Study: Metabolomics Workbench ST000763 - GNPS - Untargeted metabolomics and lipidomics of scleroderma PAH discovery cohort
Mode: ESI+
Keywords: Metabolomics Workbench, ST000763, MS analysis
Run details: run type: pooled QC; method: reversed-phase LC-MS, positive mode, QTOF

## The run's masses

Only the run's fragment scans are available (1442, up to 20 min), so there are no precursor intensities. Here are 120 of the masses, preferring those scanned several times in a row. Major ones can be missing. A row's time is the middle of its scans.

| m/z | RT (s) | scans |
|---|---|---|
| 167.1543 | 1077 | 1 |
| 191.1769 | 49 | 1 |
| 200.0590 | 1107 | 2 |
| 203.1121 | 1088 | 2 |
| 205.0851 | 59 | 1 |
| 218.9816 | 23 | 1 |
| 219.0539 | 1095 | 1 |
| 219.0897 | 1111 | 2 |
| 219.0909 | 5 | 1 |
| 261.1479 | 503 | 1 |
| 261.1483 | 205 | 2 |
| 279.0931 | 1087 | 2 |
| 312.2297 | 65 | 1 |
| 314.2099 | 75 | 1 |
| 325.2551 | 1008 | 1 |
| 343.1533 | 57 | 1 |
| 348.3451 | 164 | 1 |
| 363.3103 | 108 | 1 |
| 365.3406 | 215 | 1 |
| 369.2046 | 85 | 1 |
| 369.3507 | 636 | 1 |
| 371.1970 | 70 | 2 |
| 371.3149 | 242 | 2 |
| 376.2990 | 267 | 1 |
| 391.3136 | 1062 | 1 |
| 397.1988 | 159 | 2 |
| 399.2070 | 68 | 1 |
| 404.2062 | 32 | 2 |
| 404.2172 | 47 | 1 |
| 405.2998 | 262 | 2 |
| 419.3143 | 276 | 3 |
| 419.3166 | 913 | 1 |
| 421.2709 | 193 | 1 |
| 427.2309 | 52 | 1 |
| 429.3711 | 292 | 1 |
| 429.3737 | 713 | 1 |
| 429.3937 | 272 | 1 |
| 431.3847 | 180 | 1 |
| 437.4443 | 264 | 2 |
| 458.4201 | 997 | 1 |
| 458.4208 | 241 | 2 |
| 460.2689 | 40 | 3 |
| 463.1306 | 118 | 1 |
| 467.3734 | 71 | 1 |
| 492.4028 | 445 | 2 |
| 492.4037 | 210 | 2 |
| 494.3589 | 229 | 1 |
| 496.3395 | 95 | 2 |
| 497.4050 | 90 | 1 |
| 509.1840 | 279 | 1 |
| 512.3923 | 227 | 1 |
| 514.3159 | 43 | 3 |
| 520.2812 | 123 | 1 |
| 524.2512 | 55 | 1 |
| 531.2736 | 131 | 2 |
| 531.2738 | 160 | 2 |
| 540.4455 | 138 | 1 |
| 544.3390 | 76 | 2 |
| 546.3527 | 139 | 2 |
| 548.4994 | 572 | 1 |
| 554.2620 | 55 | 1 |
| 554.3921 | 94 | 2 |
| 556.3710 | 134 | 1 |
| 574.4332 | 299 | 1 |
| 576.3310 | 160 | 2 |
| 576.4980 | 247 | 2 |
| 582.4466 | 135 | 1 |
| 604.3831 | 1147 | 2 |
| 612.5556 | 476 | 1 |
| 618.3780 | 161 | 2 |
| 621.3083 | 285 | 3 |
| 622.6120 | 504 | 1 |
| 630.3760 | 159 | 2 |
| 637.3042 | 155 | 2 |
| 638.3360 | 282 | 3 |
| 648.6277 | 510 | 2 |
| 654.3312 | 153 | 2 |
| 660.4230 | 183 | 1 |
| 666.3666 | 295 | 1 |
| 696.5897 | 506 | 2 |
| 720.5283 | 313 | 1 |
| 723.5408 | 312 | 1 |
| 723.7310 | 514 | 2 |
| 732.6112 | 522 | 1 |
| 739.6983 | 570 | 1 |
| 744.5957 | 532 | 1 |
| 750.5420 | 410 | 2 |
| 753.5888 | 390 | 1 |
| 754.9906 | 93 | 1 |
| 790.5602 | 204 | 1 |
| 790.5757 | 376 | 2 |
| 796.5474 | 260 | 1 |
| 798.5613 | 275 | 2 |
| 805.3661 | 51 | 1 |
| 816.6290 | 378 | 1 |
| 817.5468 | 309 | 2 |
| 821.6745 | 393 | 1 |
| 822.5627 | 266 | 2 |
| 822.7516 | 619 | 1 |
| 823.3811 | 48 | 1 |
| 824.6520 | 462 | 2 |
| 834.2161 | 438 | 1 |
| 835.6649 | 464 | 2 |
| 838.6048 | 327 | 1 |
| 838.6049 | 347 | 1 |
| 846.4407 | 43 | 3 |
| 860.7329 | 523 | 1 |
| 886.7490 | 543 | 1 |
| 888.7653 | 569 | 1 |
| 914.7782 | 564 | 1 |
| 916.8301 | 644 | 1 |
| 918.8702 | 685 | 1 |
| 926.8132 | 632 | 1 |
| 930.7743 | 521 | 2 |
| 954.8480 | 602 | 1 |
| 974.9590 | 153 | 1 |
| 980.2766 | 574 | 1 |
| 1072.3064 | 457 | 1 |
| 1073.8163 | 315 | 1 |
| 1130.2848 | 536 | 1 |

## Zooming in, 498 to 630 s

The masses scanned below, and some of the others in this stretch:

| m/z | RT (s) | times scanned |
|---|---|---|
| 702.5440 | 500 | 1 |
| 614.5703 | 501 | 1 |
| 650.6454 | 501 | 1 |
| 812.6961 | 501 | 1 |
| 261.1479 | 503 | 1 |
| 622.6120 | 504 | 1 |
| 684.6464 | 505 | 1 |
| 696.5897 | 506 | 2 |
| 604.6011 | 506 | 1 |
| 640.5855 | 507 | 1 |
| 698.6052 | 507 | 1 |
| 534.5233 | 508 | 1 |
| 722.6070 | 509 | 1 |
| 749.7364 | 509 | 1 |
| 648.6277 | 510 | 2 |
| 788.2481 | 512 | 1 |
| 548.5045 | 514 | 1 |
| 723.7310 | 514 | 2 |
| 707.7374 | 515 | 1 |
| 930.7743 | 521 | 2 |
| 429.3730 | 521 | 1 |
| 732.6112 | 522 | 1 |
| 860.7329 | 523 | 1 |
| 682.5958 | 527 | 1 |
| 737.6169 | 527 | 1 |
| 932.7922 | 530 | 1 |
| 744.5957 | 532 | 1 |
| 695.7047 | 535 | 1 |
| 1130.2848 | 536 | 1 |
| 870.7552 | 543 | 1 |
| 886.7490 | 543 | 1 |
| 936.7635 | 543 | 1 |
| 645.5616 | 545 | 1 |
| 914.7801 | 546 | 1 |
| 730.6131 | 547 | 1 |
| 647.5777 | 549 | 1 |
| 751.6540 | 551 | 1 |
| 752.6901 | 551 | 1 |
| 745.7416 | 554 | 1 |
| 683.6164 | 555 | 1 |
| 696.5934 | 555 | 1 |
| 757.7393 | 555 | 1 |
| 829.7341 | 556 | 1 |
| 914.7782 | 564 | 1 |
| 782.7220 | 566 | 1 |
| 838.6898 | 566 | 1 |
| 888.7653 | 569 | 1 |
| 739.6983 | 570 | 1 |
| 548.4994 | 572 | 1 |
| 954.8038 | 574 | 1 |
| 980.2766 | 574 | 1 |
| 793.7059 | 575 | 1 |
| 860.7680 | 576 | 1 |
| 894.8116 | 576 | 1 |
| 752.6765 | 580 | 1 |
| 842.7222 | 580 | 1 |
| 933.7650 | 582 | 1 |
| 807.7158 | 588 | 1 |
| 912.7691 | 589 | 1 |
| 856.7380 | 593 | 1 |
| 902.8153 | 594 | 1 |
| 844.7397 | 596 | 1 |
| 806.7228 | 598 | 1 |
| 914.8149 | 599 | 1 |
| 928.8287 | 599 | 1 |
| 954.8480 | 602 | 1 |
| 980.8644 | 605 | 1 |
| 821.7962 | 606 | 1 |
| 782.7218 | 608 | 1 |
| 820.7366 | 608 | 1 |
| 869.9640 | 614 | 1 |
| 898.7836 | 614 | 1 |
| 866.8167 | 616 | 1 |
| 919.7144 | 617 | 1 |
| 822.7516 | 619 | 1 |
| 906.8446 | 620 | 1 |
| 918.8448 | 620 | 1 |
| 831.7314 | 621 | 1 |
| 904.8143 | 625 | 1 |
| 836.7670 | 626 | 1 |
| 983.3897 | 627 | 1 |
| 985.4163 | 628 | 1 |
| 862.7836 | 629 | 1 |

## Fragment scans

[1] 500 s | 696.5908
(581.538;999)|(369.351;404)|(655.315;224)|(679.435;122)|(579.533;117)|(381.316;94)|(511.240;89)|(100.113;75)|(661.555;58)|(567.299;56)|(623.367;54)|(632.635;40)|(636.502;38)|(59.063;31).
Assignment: Composition C45H78NO4+; not identified further.
Peaks: m/z 369.351 C27H45+ | m/z 381.316 C27H41O+ | m/z 579.533 C37H71O4+ loss of C8H7N | m/z 661.555 C45H73O3+ loss of H2O + NH3

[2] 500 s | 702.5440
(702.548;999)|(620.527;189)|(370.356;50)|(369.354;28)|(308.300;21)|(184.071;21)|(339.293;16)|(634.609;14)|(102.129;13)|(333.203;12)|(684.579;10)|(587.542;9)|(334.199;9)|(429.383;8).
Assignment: Best ion formula, uncertain: C41H77KNO5+. This ion alone may not settle the call.
Peaks: m/z 102.129 C6H16N+ | m/z 369.354 C27H45+ | m/z 587.542 C39H71O3+ loss of C2H6KNO2 | m/z 620.527 C38H70NO5+ loss of C3H7K | m/z 702.548 precursor

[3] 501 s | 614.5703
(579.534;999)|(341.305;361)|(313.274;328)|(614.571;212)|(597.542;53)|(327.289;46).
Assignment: Level 3: DG 16:0_18:0 | C37H72O5 | [M+NH4]+. Branching and the place of the chain on the backbone are not determined.
Peaks: m/z 313.274 C19H37O3+ | m/z 327.289 C20H39O3+ | m/z 341.305 C21H41O3+ | m/z 579.534 C37H71O4+ loss of H2O + NH3 | m/z 614.571 precursor

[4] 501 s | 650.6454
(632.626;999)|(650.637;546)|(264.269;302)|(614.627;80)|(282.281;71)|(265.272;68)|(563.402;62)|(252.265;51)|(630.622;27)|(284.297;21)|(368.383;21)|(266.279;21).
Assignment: [M+H]+ of Cer 18:1;O2/24:0, C42H83NO3 (rule-based lipid annotation).
Peaks: m/z 264.269 C18H34N+ | m/z 282.281 C18H36NO+ | m/z 614.627 C42H80NO+ loss of 2 H2O

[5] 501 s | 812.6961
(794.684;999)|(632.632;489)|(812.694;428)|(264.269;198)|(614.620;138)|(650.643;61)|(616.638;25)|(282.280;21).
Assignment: C48H94NO8+; most likely C48H93NO8 as [M+H]+. No structure assigned. Likely class: Sphingolipids.
Peaks: m/z 264.269 C18H34N+ | m/z 632.632 C42H82NO2+ loss of C6H12O6 | m/z 650.643 C42H84NO3+ loss of C6H10O5 | m/z 794.684 C48H92NO7+ loss of H2O | m/z 812.694 precursor

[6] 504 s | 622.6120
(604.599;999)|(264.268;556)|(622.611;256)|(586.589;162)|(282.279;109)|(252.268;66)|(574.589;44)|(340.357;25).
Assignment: Level 3: Cer 18:1;O2/22:0 | C40H79NO3 | [M+H]+.
Peaks: m/z 252.268 C17H34N+ | m/z 264.268 C18H34N+ | m/z 282.279 C18H36NO+ | m/z 574.589 C39H76NO+ loss of CH4O2 | m/z 586.589 C40H76NO+ loss of 2 H2O | m/z 622.611 precursor

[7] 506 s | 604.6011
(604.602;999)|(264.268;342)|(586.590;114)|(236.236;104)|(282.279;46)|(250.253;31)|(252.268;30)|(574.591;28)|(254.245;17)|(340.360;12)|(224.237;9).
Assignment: Appears at about the same time as scan 6, and together they fit one molecule, C40H79NO3, as [M+H]+ there and [M+H-H2O]+ here. The ion is then C40H78NO2+.
Peaks: m/z 236.236 C16H30N+ | m/z 250.253 C17H32N+ | m/z 252.268 C17H34N+ | m/z 264.268 C18H34N+ | m/z 282.279 C18H36NO+ | m/z 574.591 C39H76NO+ loss of CH2O | m/z 586.590 C40H76NO+ loss of H2O | m/z 604.602 precursor

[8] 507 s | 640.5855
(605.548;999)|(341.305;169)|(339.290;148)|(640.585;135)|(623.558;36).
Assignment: C39H78NO5+; most likely C39H74O5 as [M+NH4]+. No structure assigned. Likely class: Glycerolipids.
Peaks: m/z 339.290 C21H39O3+ | m/z 341.305 C21H41O3+ | m/z 605.548 C39H73O4+ loss of H2O + NH3 | m/z 640.585 precursor

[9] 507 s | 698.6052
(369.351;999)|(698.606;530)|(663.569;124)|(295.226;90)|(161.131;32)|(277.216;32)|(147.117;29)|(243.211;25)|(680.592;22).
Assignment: C45H80NO4+; most likely C45H76O4 as [M+NH4]+. No structure assigned.
Peaks: m/z 295.226 C18H31O3+ | m/z 369.351 C27H45+ | m/z 663.569 C45H75O3+ loss of H2O + NH3 | m/z 698.606 precursor

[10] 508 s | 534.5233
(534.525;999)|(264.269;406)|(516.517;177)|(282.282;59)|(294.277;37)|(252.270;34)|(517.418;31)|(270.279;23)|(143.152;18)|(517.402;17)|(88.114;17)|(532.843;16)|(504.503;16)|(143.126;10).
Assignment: Fragments are those of a ceramide. Mass fits Cer 18:1;O2/17:0, C35H69NO3, as [M+H-H2O]+.
Peaks: m/z 252.270 C17H34N+ | m/z 264.269 C18H34N+ | m/z 270.279 C17H36NO+ | m/z 516.517 C35H66NO+ loss of H2O | m/z 534.525 precursor

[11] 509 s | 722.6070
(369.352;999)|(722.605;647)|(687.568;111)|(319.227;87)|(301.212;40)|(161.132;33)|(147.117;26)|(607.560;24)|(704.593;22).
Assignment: Lipid CE 20:4;O2 (C47H76O4, [M+NH4]+); chains and positions are not fixed.
Peaks: m/z 319.227 C20H31O3+ | m/z 369.352 C27H45+ | m/z 687.568 C47H75O3+ loss of H2O + NH3 | m/z 722.605 precursor

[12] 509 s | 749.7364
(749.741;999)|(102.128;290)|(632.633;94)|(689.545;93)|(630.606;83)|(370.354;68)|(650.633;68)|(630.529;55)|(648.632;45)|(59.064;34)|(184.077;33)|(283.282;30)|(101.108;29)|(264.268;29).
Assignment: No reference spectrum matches. No formula scored well. Small ions: 102.128 C6H16N+, 101.108 C5H13N2+.

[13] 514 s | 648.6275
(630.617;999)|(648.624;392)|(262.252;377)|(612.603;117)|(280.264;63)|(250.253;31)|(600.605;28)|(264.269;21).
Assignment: C42H82NO3+; most likely C42H81NO3 as [M+H]+. No structure assigned. Likely class: Sphingolipids.
Peaks: m/z 262.252 C18H32N+ | m/z 280.264 C18H34NO+ | m/z 630.617 C42H80NO2+ loss of H2O | m/z 648.624 precursor

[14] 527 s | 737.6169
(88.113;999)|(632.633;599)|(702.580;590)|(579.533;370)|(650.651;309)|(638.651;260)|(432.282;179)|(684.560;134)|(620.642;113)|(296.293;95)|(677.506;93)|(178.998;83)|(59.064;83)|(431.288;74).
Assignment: Composition C47H81N2O4+; not identified further. This ion alone may not settle the call.
Peaks: m/z 88.113 C5H14N+ | m/z 431.288 C25H39N2O4+ | m/z 579.533 C37H71O4+ loss of C10H10N2 | m/z 702.580 C47H76NO3+ loss of H2O + NH3

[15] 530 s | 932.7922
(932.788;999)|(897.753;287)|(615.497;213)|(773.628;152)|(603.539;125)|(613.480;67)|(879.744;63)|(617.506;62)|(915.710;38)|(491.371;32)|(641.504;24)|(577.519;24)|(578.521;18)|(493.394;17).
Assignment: Composition C57H106NO8+; not identified further.
Peaks: m/z 577.519 C37H69O4+ | m/z 603.539 C39H71O4+ | m/z 615.497 C39H67O5+ | m/z 617.506 C38H67NO5+• | m/z 773.628 C48H85O7+ loss of C9H21NO | m/z 879.744 C57H99O6+ loss of 2 H2O + NH3 | m/z 897.753 C57H101O7+ loss of H2O + NH3 | m/z 932.788 precursor

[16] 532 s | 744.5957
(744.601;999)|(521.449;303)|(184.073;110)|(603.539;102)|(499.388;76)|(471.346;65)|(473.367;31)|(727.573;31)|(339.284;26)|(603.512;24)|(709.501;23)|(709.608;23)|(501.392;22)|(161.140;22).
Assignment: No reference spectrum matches. No formula scored well. Precursor loses NH3 to 727.573. Small ions: 161.140 C6H17N4O+.

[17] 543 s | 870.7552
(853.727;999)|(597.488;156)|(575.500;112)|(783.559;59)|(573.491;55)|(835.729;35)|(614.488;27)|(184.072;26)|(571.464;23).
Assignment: C55H100NO6+; most likely C55H96O6 as [M+NH4]+. No structure assigned. Likely class: Glycerolipids.
Peaks: m/z 573.491 C37H65O4+ | m/z 597.488 C39H65O4+ | m/z 853.727 C55H97O6+ loss of NH3

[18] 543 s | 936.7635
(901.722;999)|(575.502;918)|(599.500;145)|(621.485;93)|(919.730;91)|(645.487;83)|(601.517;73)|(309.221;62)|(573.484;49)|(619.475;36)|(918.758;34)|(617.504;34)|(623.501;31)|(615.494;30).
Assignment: Composition C57H103NNaO7+; not identified further. This ion alone may not settle the call.
Peaks: m/z 573.484 C35H66NaO4+ | m/z 599.500 C37H68NaO4+ | m/z 621.485 C39H66NaO4+

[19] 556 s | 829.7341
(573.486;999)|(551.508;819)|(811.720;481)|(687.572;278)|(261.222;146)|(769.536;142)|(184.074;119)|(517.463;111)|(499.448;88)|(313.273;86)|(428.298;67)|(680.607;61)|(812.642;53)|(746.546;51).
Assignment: C53H97O6+; most likely C53H96O6 as [M+H]+. No structure assigned.
Peaks: m/z 261.222 C18H29O+ | m/z 313.273 C19H37O3+ | m/z 517.463 C34H61O3+ | m/z 573.486 C37H65O4+ | m/z 811.720 C53H95O5+ loss of H2O

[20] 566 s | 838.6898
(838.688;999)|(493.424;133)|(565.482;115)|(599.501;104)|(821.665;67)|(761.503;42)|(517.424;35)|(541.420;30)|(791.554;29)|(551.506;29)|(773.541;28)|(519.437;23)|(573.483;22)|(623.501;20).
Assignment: C53H92NO6+; most likely C53H88O6 as [M+NH4]+. No structure assigned.
Peaks: m/z 493.424 C31H57O4+ | m/z 517.424 C33H57O4+ | m/z 551.506 C35H67O4+ | m/z 565.482 C35H65O5+ | m/z 599.501 C39H67O4+ | m/z 623.501 C41H67O4+ | m/z 821.665 C53H89O6+ loss of NH3 | m/z 838.688 precursor

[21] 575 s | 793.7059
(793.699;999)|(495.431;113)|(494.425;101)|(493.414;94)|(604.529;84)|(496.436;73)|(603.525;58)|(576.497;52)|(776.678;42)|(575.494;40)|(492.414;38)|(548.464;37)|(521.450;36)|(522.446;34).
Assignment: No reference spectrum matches. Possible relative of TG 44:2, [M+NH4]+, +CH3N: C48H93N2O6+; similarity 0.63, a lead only. No formula scored well.

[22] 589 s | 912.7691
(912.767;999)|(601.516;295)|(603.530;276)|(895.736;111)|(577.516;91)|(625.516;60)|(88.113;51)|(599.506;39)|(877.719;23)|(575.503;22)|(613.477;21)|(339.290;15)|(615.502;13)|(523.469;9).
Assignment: Best ion formula, uncertain: C57H102NO7+.
Peaks: m/z 339.290 C21H39O3+ | m/z 575.503 C37H67O4+ | m/z 577.516 C37H69O4+ | m/z 599.506 C39H67O4+ | m/z 601.516 C39H69O4+ | m/z 615.502 C39H67O5+ | m/z 895.736 C57H99O7+ loss of NH3 | m/z 912.767 precursor

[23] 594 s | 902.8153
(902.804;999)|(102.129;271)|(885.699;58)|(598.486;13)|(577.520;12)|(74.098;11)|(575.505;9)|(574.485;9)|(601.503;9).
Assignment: Composition C57H108NO6+; not identified further. A better scan would help confirm this.

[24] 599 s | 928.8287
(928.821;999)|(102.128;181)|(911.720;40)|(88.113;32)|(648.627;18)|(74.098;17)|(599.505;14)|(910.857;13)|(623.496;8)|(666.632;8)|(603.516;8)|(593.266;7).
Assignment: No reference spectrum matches. No formula scored well. Small ions: 102.128 C6H16N+, 88.113 C5H14N+.

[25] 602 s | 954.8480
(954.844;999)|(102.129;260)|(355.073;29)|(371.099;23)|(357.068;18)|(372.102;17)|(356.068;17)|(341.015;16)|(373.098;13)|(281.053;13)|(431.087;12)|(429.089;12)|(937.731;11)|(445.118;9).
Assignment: Best ion formula, uncertain: C61H112NO6+. A better scan would help confirm this.

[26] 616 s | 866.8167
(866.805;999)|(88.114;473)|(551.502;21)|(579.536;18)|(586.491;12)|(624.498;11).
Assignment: Best ion formula, uncertain: C54H108NO6+.

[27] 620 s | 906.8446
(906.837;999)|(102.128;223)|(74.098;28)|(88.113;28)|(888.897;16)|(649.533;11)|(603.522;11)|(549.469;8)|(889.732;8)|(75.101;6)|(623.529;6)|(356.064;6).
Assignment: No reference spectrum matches. No formula scored well. Small ions: 102.128 C6H16N+, 88.113 C5H14N+.

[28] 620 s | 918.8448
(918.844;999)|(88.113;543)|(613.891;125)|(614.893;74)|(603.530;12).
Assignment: Best ion formula, uncertain: C58H112NO6+. A better scan would help confirm this.

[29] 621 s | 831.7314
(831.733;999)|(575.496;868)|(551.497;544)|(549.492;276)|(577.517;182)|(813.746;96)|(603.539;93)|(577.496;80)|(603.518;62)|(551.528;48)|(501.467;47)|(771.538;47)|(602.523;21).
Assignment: Best ion formula, uncertain: C53H97O6+. The selected precursor is its M+2 isotope peak.

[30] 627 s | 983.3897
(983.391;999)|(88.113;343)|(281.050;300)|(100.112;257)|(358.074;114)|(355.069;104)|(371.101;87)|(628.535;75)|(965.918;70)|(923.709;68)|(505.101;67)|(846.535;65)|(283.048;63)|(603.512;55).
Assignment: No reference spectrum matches. No formula scored well. Small ions: 100.112 C6H14N+, 88.113 C5H14N+.

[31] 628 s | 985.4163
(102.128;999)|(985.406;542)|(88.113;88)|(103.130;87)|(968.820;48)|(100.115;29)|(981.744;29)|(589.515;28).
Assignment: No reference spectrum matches. No formula scored well. Small ions: 102.128 C6H16N+, 88.113 C5H14N+.

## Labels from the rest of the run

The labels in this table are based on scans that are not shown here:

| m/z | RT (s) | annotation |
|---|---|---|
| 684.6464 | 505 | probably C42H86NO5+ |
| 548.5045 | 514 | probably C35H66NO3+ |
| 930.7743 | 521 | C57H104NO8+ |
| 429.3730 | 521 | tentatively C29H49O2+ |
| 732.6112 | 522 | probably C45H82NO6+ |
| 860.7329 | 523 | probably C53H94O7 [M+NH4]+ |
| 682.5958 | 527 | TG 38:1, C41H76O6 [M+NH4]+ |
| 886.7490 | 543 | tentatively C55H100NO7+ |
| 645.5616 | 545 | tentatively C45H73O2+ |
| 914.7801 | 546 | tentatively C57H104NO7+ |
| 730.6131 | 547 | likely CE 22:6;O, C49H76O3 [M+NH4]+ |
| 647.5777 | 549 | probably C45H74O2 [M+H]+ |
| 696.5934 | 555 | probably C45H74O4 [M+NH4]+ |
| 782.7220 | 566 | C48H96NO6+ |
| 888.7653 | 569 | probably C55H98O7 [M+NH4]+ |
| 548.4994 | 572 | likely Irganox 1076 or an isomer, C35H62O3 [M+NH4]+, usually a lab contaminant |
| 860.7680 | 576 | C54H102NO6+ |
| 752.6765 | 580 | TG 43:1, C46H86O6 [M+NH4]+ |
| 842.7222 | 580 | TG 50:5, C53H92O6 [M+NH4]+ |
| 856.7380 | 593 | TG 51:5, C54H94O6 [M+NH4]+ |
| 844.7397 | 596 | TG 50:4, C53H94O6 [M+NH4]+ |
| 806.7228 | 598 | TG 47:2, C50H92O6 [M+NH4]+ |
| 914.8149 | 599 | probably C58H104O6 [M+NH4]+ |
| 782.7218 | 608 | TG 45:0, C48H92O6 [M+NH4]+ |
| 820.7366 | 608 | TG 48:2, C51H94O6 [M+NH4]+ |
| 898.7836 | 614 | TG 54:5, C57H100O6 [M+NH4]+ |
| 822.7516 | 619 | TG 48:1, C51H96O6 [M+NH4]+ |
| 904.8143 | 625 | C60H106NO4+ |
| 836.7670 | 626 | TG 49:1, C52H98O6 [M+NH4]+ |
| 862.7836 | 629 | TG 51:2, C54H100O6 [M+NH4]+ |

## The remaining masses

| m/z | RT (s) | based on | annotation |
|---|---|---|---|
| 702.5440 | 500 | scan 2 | tentatively C41H77KNO5+ |
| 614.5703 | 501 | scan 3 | DG 16:0_18:0, C37H72O5 [M+NH4]+ |
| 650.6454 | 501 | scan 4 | Cer 18:1;O2/24:0, C42H83NO3 [M+H]+ |
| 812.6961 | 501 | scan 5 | probably C48H93NO8 [M+H]+ |
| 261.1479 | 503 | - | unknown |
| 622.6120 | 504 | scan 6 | Cer 18:1;O2/22:0, C40H79NO3 [M+H]+ |
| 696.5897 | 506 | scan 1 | C45H78NO4+ |
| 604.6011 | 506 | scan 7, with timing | probably [M+H-H2O]+ of the molecule that gives 622.6120 (Cer 18:1;O2/22:0) |
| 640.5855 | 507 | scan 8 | probably C39H74O5 [M+NH4]+ |
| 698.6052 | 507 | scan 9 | probably C45H76O4 [M+NH4]+ |
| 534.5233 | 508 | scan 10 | Cer 18:1;O2/17:0, C35H69NO3 [M+H-H2O]+ |
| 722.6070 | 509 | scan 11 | CE 20:4;O2, C47H76O4 [M+NH4]+ |
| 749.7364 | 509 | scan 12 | unknown |
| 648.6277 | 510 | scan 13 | probably C42H81NO3 [M+H]+ |
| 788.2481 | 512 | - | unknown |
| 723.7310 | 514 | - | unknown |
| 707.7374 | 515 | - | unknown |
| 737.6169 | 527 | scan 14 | probably C47H81N2O4+ |
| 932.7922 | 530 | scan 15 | C57H106NO8+ |
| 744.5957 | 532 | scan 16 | unknown |
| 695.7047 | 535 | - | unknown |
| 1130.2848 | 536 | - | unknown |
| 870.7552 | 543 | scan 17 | probably C55H96O6 [M+NH4]+ |
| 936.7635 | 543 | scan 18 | probably C57H103NNaO7+ |
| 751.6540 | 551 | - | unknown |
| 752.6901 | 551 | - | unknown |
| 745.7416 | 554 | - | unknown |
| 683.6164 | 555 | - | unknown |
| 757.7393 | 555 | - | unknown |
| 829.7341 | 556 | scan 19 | probably C53H96O6 [M+H]+ |
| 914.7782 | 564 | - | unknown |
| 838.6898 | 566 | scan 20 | probably C53H88O6 [M+NH4]+ |
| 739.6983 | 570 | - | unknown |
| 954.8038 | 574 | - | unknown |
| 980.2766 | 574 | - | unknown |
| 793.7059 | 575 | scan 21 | unknown |
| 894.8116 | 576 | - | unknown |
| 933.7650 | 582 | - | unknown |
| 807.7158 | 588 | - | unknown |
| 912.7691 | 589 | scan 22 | tentatively C57H102NO7+ |
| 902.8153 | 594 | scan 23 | probably C57H108NO6+ |
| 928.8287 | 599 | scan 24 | unknown |
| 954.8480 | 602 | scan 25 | tentatively C61H112NO6+ |
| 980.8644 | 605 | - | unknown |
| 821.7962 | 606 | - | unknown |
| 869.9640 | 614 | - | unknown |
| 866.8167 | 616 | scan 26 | tentatively C54H108NO6+ |
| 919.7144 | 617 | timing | probably [M+K]+ of the molecule that gives 898.7836 (TG 54:5) |
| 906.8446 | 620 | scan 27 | unknown |
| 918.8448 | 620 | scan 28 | tentatively C58H112NO6+ |
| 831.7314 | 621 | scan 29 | perhaps an isotope peak of C53H97O6+ |
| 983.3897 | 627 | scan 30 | unknown |
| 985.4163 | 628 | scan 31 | unknown |

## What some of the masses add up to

- At 504 s, 2 masses probably come from one molecule, Cer 18:1;O2/22:0 (C40H79NO3): 622.6120 [M+H]+ and 604.6011 [M+H-H2O]+.
- At 614 s, 2 masses probably come from one molecule, TG 54:5 (C57H100O6): 898.7836 [M+NH4]+ and 919.7144 [M+K]+.